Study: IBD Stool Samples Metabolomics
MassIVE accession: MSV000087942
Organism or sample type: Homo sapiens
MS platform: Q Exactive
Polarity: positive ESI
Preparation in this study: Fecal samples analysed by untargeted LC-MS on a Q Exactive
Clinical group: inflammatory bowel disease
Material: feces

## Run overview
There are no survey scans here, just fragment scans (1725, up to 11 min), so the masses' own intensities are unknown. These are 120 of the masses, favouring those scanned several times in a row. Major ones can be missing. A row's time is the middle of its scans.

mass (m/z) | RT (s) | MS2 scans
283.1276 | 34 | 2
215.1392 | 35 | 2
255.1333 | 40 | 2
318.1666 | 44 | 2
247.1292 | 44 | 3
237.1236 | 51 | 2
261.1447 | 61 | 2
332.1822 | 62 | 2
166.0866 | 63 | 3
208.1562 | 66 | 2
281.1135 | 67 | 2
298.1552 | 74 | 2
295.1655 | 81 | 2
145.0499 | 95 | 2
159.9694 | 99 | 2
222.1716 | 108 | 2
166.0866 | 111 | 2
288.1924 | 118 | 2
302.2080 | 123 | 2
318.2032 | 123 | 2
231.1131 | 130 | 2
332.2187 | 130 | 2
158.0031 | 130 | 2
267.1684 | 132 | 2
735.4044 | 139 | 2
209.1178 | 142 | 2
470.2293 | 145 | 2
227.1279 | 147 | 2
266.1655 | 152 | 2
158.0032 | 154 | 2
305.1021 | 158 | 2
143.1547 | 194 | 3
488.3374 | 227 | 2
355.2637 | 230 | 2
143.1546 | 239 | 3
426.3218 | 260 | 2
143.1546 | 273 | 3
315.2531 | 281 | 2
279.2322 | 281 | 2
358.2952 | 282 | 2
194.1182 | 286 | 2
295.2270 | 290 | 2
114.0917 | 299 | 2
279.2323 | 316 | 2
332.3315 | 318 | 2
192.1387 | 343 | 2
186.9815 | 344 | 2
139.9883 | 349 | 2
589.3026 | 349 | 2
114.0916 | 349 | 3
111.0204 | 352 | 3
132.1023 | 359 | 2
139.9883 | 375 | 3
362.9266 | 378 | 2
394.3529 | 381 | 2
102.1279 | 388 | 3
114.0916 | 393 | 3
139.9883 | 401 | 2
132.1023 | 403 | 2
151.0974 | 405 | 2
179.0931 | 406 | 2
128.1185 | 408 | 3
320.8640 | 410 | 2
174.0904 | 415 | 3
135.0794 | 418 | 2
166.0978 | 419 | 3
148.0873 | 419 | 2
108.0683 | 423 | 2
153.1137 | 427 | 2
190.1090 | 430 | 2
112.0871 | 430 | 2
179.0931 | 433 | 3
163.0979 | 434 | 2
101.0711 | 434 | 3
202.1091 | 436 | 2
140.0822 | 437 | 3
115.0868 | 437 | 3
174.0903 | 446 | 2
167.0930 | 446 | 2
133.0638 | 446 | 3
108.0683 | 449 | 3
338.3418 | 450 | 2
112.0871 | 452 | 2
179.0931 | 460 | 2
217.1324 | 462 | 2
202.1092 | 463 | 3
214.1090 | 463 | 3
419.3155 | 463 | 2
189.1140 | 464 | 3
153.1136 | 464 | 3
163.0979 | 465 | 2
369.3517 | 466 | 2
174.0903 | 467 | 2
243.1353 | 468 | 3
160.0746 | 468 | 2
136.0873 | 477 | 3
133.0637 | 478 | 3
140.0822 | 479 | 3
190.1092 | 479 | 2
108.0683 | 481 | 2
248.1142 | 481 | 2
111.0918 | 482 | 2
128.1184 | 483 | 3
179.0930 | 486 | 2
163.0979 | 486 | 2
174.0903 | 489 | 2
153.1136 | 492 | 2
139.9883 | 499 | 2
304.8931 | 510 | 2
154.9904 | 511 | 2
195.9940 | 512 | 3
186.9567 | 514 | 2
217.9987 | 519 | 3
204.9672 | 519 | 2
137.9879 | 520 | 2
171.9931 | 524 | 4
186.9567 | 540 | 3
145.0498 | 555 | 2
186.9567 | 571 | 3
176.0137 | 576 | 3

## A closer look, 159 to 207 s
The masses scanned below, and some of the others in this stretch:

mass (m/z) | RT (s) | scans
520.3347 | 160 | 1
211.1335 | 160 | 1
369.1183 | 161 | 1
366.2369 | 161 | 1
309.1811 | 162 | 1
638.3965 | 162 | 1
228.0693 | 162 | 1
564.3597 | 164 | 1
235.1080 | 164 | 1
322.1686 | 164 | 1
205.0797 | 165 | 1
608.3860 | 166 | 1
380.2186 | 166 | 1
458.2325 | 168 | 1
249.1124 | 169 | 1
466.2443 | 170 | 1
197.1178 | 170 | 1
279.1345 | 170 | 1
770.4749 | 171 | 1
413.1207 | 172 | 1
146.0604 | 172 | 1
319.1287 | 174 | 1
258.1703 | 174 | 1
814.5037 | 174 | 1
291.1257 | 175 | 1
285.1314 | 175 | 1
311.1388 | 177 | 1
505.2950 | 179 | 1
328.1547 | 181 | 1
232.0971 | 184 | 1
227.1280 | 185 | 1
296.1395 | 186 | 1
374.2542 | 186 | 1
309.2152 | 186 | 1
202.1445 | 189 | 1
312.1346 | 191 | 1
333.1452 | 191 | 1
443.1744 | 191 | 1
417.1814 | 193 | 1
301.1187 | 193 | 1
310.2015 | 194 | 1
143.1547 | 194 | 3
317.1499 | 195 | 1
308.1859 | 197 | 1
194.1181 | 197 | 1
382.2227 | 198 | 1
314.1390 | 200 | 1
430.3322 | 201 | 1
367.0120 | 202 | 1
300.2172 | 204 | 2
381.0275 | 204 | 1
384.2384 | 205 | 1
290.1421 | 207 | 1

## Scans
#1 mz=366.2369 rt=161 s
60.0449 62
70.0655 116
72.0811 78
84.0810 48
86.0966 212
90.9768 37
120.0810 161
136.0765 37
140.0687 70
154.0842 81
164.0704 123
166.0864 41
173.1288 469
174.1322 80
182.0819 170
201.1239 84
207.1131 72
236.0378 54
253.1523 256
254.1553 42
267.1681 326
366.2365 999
Likely formula C17H33N3O4 ([M+Na]+, ion C17H33N3NaO4+). Confidence 0.93.
Peak formulas, by exact mass:
  60.0449: C2H6NO+
  70.0655: C4H8N+
  72.0811: C4H10N+
  84.0810: C5H10N+
  86.0966: C5H12N+
  120.0810: C8H10N+
  136.0765: C8H10NO+
  140.0687: C5H11NNaO2+
  154.0842: C6H13NNaO2+
  164.0704: C9H10NO2+
  166.0864: C9H12NO2+
  173.1288: C8H17N2O2+
  182.0819: C9H12NO3+
  201.1239: C9H17N2O3+
  253.1523: C11H22N2NaO3+
  267.1681: C12H24N2NaO3+
  366.2365: precursor

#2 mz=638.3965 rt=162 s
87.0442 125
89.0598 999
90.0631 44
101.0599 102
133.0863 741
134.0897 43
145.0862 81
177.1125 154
Likely formula C27H56O15 ([M+NH4]+, ion C27H60NO15+). Confidence 0.96.
Peak formulas, by exact mass:
  87.0442: C4H7O2+
  89.0598: C4H9O2+
  101.0599: C5H9O2+
  133.0863: C6H13O3+
  145.0862: C7H13O3+
  177.1125: C8H17O4+
Possible structures for C27H56O15 [M+NH4]+ (probability):
  OCCOCCOCCOCCOCCOCCOCCOCCOCCOCCOCCOCOCCOCCO (0.11)
  OCCOCCOCCOCCOCCOCCOCC(O)COCCOCCOCCOCCOCCOCCO (in silico) (0.10)
  not listed (0.79)

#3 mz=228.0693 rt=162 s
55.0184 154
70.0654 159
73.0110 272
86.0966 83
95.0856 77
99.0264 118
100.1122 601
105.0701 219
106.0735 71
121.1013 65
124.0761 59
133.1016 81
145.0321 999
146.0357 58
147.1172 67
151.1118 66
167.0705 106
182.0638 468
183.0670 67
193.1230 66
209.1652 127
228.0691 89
Best ion formula, uncertain: C10H14NO3S+. Confidence 0.74.
Peak formulas, by exact mass:
  55.0184: C3H3O+
  70.0654: C4H8N+
  73.0110: C3H5S+
  95.0856: C7H11+
  99.0264: C5H7S+
  105.0701: C8H9+
  121.1013: C9H13+
  124.0761: C7H10NO+
  133.1016: C10H13+
  145.0321: C6H9O2S+
  167.0705: C9H11O3+
  182.0638: C9H12NOS+
  228.0691: precursor
Possible structures for C10H13NO3S [M+H]+ (probability):
  C=CCSCC(NC(=O)C#CC)C(=O)O (in silico) (0.11)
  not listed (0.89)

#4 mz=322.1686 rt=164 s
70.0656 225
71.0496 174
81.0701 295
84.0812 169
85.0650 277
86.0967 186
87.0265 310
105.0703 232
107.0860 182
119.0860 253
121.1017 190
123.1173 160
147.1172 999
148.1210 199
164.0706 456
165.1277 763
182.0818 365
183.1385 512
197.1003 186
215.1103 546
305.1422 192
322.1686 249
Likely formula C14H27NO5S ([M+H]+, ion C14H28NO5S+). Confidence 0.95. Class: Carboxylic acids and derivatives.
Peak formulas, by exact mass:
  70.0656: C4H8N+
  71.0496: C4H7O+
  81.0701: C6H9+
  84.0812: C5H10N+
  85.0650: C5H9O+
  86.0967: C5H12N+
  87.0265: C4H7S+
  105.0703: C8H9+
  107.0860: C8H11+
  119.0860: C9H11+
  121.1017: C9H13+
  123.1173: C9H15+
  147.1172: C11H15+
  164.0706: C9H10NO2+
  165.1277: C11H17O+
  183.1385: C11H19O2+
  197.1003: C11H17OS+
  215.1103: C11H19O2S+
  305.1422: C14H25O5S+
  322.1686: precursor

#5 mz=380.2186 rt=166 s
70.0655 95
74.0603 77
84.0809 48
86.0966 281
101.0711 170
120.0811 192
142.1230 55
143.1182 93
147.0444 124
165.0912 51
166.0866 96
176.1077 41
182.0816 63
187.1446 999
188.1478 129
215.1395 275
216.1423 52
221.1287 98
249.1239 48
Likely formula C19H29N3O5 ([M+H]+, ion C19H30N3O5+). Confidence 0.97. Class: Polypeptides.
Peak formulas, by exact mass:
  70.0655: C4H8N+
  74.0603: C3H8NO+
  84.0809: C5H10N+
  86.0966: C5H12N+
  101.0711: C4H9N2O+
  120.0811: C8H10N+
  142.1230: C8H16NO+
  143.1182: C7H15N2O+
  147.0444: C9H7O2+
  165.0912: C10H13O2+
  166.0866: C9H12NO2+
  176.1077: C11H14NO+
  182.0816: C9H12NO3+
  187.1446: C9H19N2O2+
  215.1395: C10H19N2O3+
  221.1287: C12H17N2O2+
  249.1239: C13H17N2O3+
Possible structures for C19H29N3O5 [M+H]+ (probability):
  Thr-Ile-Phe, CCC(C)C(NC(=O)C(N)C(C)O)C(=O)NC(Cc1ccccc1)C(=O)O (0.44)
  Thr-Leu-Phe, CC(C)CC(NC(=O)C(N)C(C)O)C(=O)NC(Cc1ccccc1)C(=O)O (0.07)
  not listed (0.49)

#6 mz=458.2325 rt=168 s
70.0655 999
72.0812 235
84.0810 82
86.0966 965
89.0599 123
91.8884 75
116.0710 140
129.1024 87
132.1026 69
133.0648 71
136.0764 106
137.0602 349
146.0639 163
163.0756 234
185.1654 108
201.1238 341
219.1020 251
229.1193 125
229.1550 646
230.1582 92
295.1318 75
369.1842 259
Formula candidates: C21H36N3O6S+ 0.54. The first would be C21H35N3O6S as [M+H]+. Under C21H36N3O6S+: assigned ions: 369.1842 C18H29N2O4S+, 295.1318 C11H23N2O5S+, 229.1550 C11H21N2O3+, 229.1193 C10H17N2O4+, 219.1020 C13H15O3+, 201.1238 C9H17N2O3+, 185.1654 C10H21N2O+, 163.0756 C10H11O2+, 146.0639 C6H12NOS+, 137.0602 C8H9O2+, 136.0764 C8H10NO+, 133.0648 C9H9O+, 132.1026 C6H14NO2+, 129.1024 C6H13N2O+, 116.0710 C5H10NO2+, 86.0966 C5H12N+, 84.0810 C5H10N+, 72.0812 C4H10N+, 70.0655 C4H8N+.

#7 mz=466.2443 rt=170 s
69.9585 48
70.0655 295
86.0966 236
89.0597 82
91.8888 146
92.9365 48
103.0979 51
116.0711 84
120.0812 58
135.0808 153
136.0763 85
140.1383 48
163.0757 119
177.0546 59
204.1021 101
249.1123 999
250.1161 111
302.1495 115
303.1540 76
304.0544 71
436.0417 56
By mass alone: 136.0763 C8H10NO+, 135.0808 C9H11O+, 120.0812 C8H10N+, 116.0711 C5H10NO2+, 103.0979 C3H11N4+, 89.0597 C4H9O2+, 86.0966 C5H12N+, 70.0655 C4H8N+. Often a marker: 86.0966 (leucine or isoleucine immonium), 70.0655 (proline immonium); isomers are possible.

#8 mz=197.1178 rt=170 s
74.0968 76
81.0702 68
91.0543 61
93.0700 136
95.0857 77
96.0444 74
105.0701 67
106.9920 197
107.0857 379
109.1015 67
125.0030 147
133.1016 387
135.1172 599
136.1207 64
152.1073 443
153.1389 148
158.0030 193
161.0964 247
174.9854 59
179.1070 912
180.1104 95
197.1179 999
Composition C11H17O3+; not identified further. Confidence 0.92.
Peak formulas, by exact mass:
  81.0702: C6H9+
  91.0543: C7H7+
  93.0700: C7H9+
  95.0857: C7H11+
  105.0701: C8H9+
  107.0857: C8H11+
  109.1015: C8H13+
  133.1016: C10H13+
  135.1172: C10H15+
  161.0964: C11H13O+
  179.1070: C11H15O2+
  197.1179: precursor
Possible structures for C11H16O3 [M+H]+ (probability):
  Loliolide, CC1(C)CC(O)CC2(C)OC(=O)C=C12 (0.18)
  not listed (0.82)

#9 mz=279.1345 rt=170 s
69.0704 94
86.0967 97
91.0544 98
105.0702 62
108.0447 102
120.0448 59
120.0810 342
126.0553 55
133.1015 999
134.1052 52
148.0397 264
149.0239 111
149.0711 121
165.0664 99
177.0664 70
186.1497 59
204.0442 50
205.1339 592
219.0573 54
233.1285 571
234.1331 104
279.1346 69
Best ion formula, uncertain: C14H19N2O4+. Confidence 0.54.
Peak formulas, by exact mass:
  69.0704: C5H9+
  86.0967: C5H12N+
  91.0544: C7H7+
  105.0702: C8H9+
  108.0447: C6H6NO+
  120.0448: C7H6NO+
  120.0810: C8H10N+
  126.0553: C6H8NO2+
  133.1015: C10H13+
  148.0397: C8H6NO2+
  149.0239: C8H5O3+
  149.0711: C8H9N2O+
  165.0664: C8H9N2O2+
  177.0664: C9H9N2O2+
  205.1339: C12H17N2O+
  233.1285: C13H17N2O2+
  279.1346: precursor

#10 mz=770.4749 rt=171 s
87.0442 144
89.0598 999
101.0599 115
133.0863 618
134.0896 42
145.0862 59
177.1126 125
Likely formula C33H68O18 ([M+NH4]+, ion C33H72NO18+). Confidence 0.90.
Peak formulas, by exact mass:
  87.0442: C4H7O2+
  89.0598: C4H9O2+
  101.0599: C5H9O2+
  133.0863: C6H13O3+
  145.0862: C7H13O3+
  177.1126: C8H17O4+
Possible structures for C33H68O18 [M+NH4]+ (probability):
  OCCOCCOCCOCCOCCOCC(COCCOCCOCCOCCOCCO)OCCOCCOCCOCCOCCO (0.13)
  not listed (0.87)

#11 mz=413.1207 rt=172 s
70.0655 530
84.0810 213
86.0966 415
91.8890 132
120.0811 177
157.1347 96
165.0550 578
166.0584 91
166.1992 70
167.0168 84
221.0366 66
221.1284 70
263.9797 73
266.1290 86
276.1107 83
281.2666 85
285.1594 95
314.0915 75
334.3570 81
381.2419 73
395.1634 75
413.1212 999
Formula candidates: C18H25N2O5S2+ 0.24. By mass alone: 120.0811 C8H10N+, 86.0966 C5H12N+, 84.0810 C5H10N+, 70.0655 C4H8N+. Often a marker: 120.0811 (phenylalanine immonium), 86.0966 (leucine or isoleucine immonium), 84.0810 (lysine or pipecolate immonium); isomers are possible.

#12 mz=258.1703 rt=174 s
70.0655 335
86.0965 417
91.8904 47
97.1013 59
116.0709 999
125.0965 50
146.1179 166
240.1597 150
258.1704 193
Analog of 3-hydroxylauroyl proline (CCCCCCCCCC(O)CC(=O)N1CCCC1C(=O)O); mass difference -56.0626, -C4H8. Likely C13H23NO4, observed as [M+H]+. The scaffold is a hypothesis.
Peak formulas, by exact mass:
  70.0655: C4H8N+
  97.1013: C7H13+
  116.0709: C5H10NO2+
  125.0965: C8H13O+
  240.1597: C13H22NO3+
  258.1704: precursor

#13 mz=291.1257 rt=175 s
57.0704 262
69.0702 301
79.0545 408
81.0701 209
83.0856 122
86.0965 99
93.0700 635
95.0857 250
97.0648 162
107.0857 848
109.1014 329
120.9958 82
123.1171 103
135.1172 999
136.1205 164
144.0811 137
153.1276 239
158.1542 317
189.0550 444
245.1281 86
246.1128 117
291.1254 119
By mass alone: 153.1276 C10H17O+, 144.0811 C10H10N+, 135.1172 C10H15+, 123.1171 C9H15+, 109.1014 C8H13+, 107.0857 C8H11+, 97.0648 C6H9O+, 95.0857 C7H11+, 93.0700 C7H9+, 86.0965 C5H12N+, 83.0856 C6H11+, 81.0701 C6H9+, 79.0545 C6H7+, 69.0702 C5H9+, 57.0704 C4H9+.

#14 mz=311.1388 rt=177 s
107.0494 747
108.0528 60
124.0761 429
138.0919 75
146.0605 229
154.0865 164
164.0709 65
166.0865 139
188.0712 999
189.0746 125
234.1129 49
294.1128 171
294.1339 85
Likely formula C18H18N2O3 ([M+H]+, ion C18H19N2O3+). Confidence 0.97.
Peak formulas, by exact mass:
  107.0494: C7H7O+
  124.0761: C7H10NO+
  138.0919: C8H12NO+
  146.0605: C9H8NO+
  154.0865: C8H12NO2+
  164.0709: C9H10NO2+
  166.0865: C9H12NO2+
  188.0712: C11H10NO2+
  234.1129: C13H16NO3+
  294.1128: C18H16NO3+

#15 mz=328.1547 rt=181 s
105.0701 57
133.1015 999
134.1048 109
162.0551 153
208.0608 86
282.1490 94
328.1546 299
Likely formula C19H21NO4 ([M+H]+, ion C19H22NO4+). Confidence 0.94.
Peak formulas, by exact mass:
  105.0701: C8H9+
  133.1015: C10H13+
  162.0551: C9H8NO2+
  208.0608: C10H10NO4+
  282.1490: C18H20NO2+
  328.1546: precursor

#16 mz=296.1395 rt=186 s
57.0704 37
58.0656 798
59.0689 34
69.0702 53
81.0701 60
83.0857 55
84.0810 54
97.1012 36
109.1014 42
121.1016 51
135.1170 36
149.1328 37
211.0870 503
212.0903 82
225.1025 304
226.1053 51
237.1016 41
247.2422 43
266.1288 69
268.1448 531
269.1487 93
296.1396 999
Likely formula C17H17N3O2 ([M+H]+, ion C17H18N3O2+). Confidence 0.83.
Peak formulas, by exact mass:
  57.0704: C4H9+
  58.0656: C3H8N+
  69.0702: C5H9+
  81.0701: C6H9+
  83.0857: C6H11+
  84.0810: C5H10N+
  97.1012: C7H13+
  109.1014: C8H13+
  121.1016: C9H13+
  211.0870: C13H11N2O+
  225.1025: C14H13N2O+
  266.1288: C16H16N3O+
  268.1448: C16H18N3O+
  296.1396: precursor

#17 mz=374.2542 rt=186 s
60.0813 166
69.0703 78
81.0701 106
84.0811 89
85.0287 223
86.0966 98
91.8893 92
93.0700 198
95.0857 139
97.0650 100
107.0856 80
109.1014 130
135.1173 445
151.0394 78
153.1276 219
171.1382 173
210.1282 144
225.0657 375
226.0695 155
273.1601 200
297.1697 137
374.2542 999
Level 3: CAR 12:1;O2 | C19H35NO6 | [M+H]+. Only the carbons, unsaturation and extra oxygens of the chain are known.
Peak formulas, by exact mass:
  60.0813: C3H10N+
  69.0703: C5H9+
  81.0701: C6H9+
  84.0811: C5H10N+
  85.0287: C4H5O2+
  86.0966: C5H12N+
  93.0700: C7H9+
  95.0857: C7H11+
  97.0650: C6H9O+
  107.0856: C8H11+
  109.1014: C8H13+
  135.1173: C10H15+
  151.0394: C8H7O3+
  153.1276: C10H17O+
  171.1382: C10H19O2+
  297.1697: C16H25O5+
  374.2542: precursor

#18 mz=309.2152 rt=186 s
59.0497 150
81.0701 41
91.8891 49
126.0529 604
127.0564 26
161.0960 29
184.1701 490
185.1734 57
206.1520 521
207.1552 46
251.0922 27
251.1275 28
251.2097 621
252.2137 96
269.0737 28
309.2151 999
[M+Na]+ of C15H30N2O3; best candidate, uncertain: carboxymethyl-dimethyl-[3-(octanoylamino)propyl]azanium, CCCCCCCC(=O)NCCC[N+](C)(C)CC(=O)[O-]. Confidence 0.69. Class: Carboxylic acids and derivatives.
Peak formulas, by exact mass:
  59.0497: C3H7O+
  81.0701: C6H9+
  126.0529: C4H9NNaO2+
  161.0960: C11H13O+
  184.1701: C11H22NO+
  206.1520: C11H21NNaO+
  251.2097: C13H28N2NaO+
  309.2151: precursor
Possible structures for C15H30N2O3 [M+Na]+ (probability):
  carboxymethyl-dimethyl-[3-(octanoylamino)propyl]azanium, CCCCCCCC(=O)NCCC[N+](C)(C)CC(=O)[O-] (0.69)
  not listed (0.31)

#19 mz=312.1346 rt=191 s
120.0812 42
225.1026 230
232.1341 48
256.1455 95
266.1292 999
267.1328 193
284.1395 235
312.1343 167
Likely formula C17H17N3O3 ([M+H]+, ion C17H18N3O3+). Confidence 0.82.
Peak formulas, by exact mass:
  120.0812: C8H10N+
  225.1026: C14H13N2O+
  256.1455: C15H18N3O+
  266.1292: C16H16N3O+
  284.1395: C16H18N3O2+
  312.1343: precursor

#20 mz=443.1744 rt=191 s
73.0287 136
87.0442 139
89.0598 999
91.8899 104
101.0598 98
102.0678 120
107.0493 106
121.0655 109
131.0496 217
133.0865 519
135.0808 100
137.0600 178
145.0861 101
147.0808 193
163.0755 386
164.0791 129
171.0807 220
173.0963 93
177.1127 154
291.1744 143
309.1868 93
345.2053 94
By mass alone: 145.0861 C7H13O3+, 137.0600 C8H9O2+, 135.0808 C9H11O+, 133.0865 C6H13O3+, 121.0655 C8H9O+, 107.0493 C7H7O+, 101.0598 C5H9O2+, 89.0598 C4H9O2+, 87.0442 C4H7O2+, 73.0287 C3H5O2+. Often a marker: 133.0865 (polyethylene glycol unit), 89.0598 (polyethylene glycol unit); isomers are possible.

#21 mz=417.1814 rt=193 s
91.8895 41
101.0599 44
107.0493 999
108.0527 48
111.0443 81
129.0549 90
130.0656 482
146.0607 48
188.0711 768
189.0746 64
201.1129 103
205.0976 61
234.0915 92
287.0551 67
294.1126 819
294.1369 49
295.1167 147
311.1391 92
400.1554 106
Likely formula C25H24N2O4 ([M+H]+, ion C25H25N2O4+). Confidence 0.97.
Peak formulas, by exact mass:
  101.0599: C5H9O2+
  107.0493: C7H7O+
  111.0443: C6H7O2+
  129.0549: C6H9O3+
  130.0656: C9H8N+
  146.0607: C9H8NO+
  188.0711: C11H10NO2+
  201.1129: C10H17O4+
  205.0976: C11H13N2O2+
  234.0915: C16H12NO+
  294.1126: C18H16NO3+
  311.1391: C18H19N2O3+
  400.1554: C25H22NO4+

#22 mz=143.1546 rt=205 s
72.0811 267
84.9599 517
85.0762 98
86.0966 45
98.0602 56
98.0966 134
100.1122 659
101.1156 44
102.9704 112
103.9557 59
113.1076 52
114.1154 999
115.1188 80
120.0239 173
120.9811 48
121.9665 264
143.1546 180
Likely formula C8H18N2 ([M+H]+, ion C8H19N2+). Confidence 0.74.
Peak formulas, by exact mass:
  72.0811: C4H10N+
  85.0762: C4H9N2+
  86.0966: C5H12N+
  98.0966: C6H12N+
  100.1122: C6H14N+
  113.1076: C6H13N2+
  143.1546: precursor

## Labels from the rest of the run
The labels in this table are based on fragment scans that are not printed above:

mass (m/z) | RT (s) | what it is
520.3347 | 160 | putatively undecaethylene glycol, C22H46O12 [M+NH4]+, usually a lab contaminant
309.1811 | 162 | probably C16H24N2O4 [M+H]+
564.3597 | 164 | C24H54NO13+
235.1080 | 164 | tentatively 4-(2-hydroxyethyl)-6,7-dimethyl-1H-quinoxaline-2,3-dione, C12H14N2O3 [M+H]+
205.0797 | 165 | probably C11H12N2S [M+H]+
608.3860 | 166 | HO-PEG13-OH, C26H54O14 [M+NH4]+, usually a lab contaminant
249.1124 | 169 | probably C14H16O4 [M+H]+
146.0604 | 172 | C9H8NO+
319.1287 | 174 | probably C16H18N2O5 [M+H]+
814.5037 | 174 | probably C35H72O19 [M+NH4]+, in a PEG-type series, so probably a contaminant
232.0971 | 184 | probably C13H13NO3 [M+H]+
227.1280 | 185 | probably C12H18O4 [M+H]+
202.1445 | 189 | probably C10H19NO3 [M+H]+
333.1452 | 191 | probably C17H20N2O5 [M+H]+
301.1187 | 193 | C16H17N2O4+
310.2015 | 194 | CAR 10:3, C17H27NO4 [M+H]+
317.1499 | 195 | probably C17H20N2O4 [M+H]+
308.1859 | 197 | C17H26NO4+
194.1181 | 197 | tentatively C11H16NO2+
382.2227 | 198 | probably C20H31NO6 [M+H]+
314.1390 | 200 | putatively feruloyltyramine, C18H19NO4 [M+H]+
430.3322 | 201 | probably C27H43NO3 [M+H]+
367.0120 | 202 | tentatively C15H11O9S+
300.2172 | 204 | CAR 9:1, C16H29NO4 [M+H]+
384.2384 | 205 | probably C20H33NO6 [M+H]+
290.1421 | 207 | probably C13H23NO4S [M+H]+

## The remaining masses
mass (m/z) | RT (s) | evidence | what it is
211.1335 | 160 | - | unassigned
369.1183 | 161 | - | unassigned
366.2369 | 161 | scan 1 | probably C17H33N3O4 [M+Na]+
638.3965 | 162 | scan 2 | probably C27H56O15 [M+NH4]+, in a PEG-type series, so probably a contaminant
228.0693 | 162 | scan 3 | tentatively C10H14NO3S+
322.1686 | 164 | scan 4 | probably C14H27NO5S [M+H]+
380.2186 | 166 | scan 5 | probably C19H29N3O5 [M+H]+
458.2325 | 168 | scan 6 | unassigned
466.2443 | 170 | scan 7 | unassigned
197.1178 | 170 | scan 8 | C11H17O3+
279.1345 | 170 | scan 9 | tentatively C14H19N2O4+
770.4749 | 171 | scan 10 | probably C33H68O18 [M+NH4]+, in a PEG-type series, so probably a contaminant
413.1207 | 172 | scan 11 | unassigned
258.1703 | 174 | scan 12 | probably C13H23NO4 [M+H]+
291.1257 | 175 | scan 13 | unassigned
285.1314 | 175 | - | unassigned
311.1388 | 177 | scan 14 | probably C18H18N2O3 [M+H]+
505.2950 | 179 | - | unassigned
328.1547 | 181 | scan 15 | probably C19H21NO4 [M+H]+
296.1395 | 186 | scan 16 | probably C17H17N3O2 [M+H]+
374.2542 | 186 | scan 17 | CAR 12:1;O2, C19H35NO6 [M+H]+
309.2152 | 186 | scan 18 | tentatively carboxymethyl-dimethyl-[3-(octanoylamino)propyl]azanium, C15H30N2O3 [M+Na]+, usually a lab contaminant
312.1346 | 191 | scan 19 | probably C17H17N3O3 [M+H]+
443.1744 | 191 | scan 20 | unassigned
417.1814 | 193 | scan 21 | probably C25H24N2O4 [M+H]+
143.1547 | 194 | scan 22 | probably C8H18N2 [M+H]+
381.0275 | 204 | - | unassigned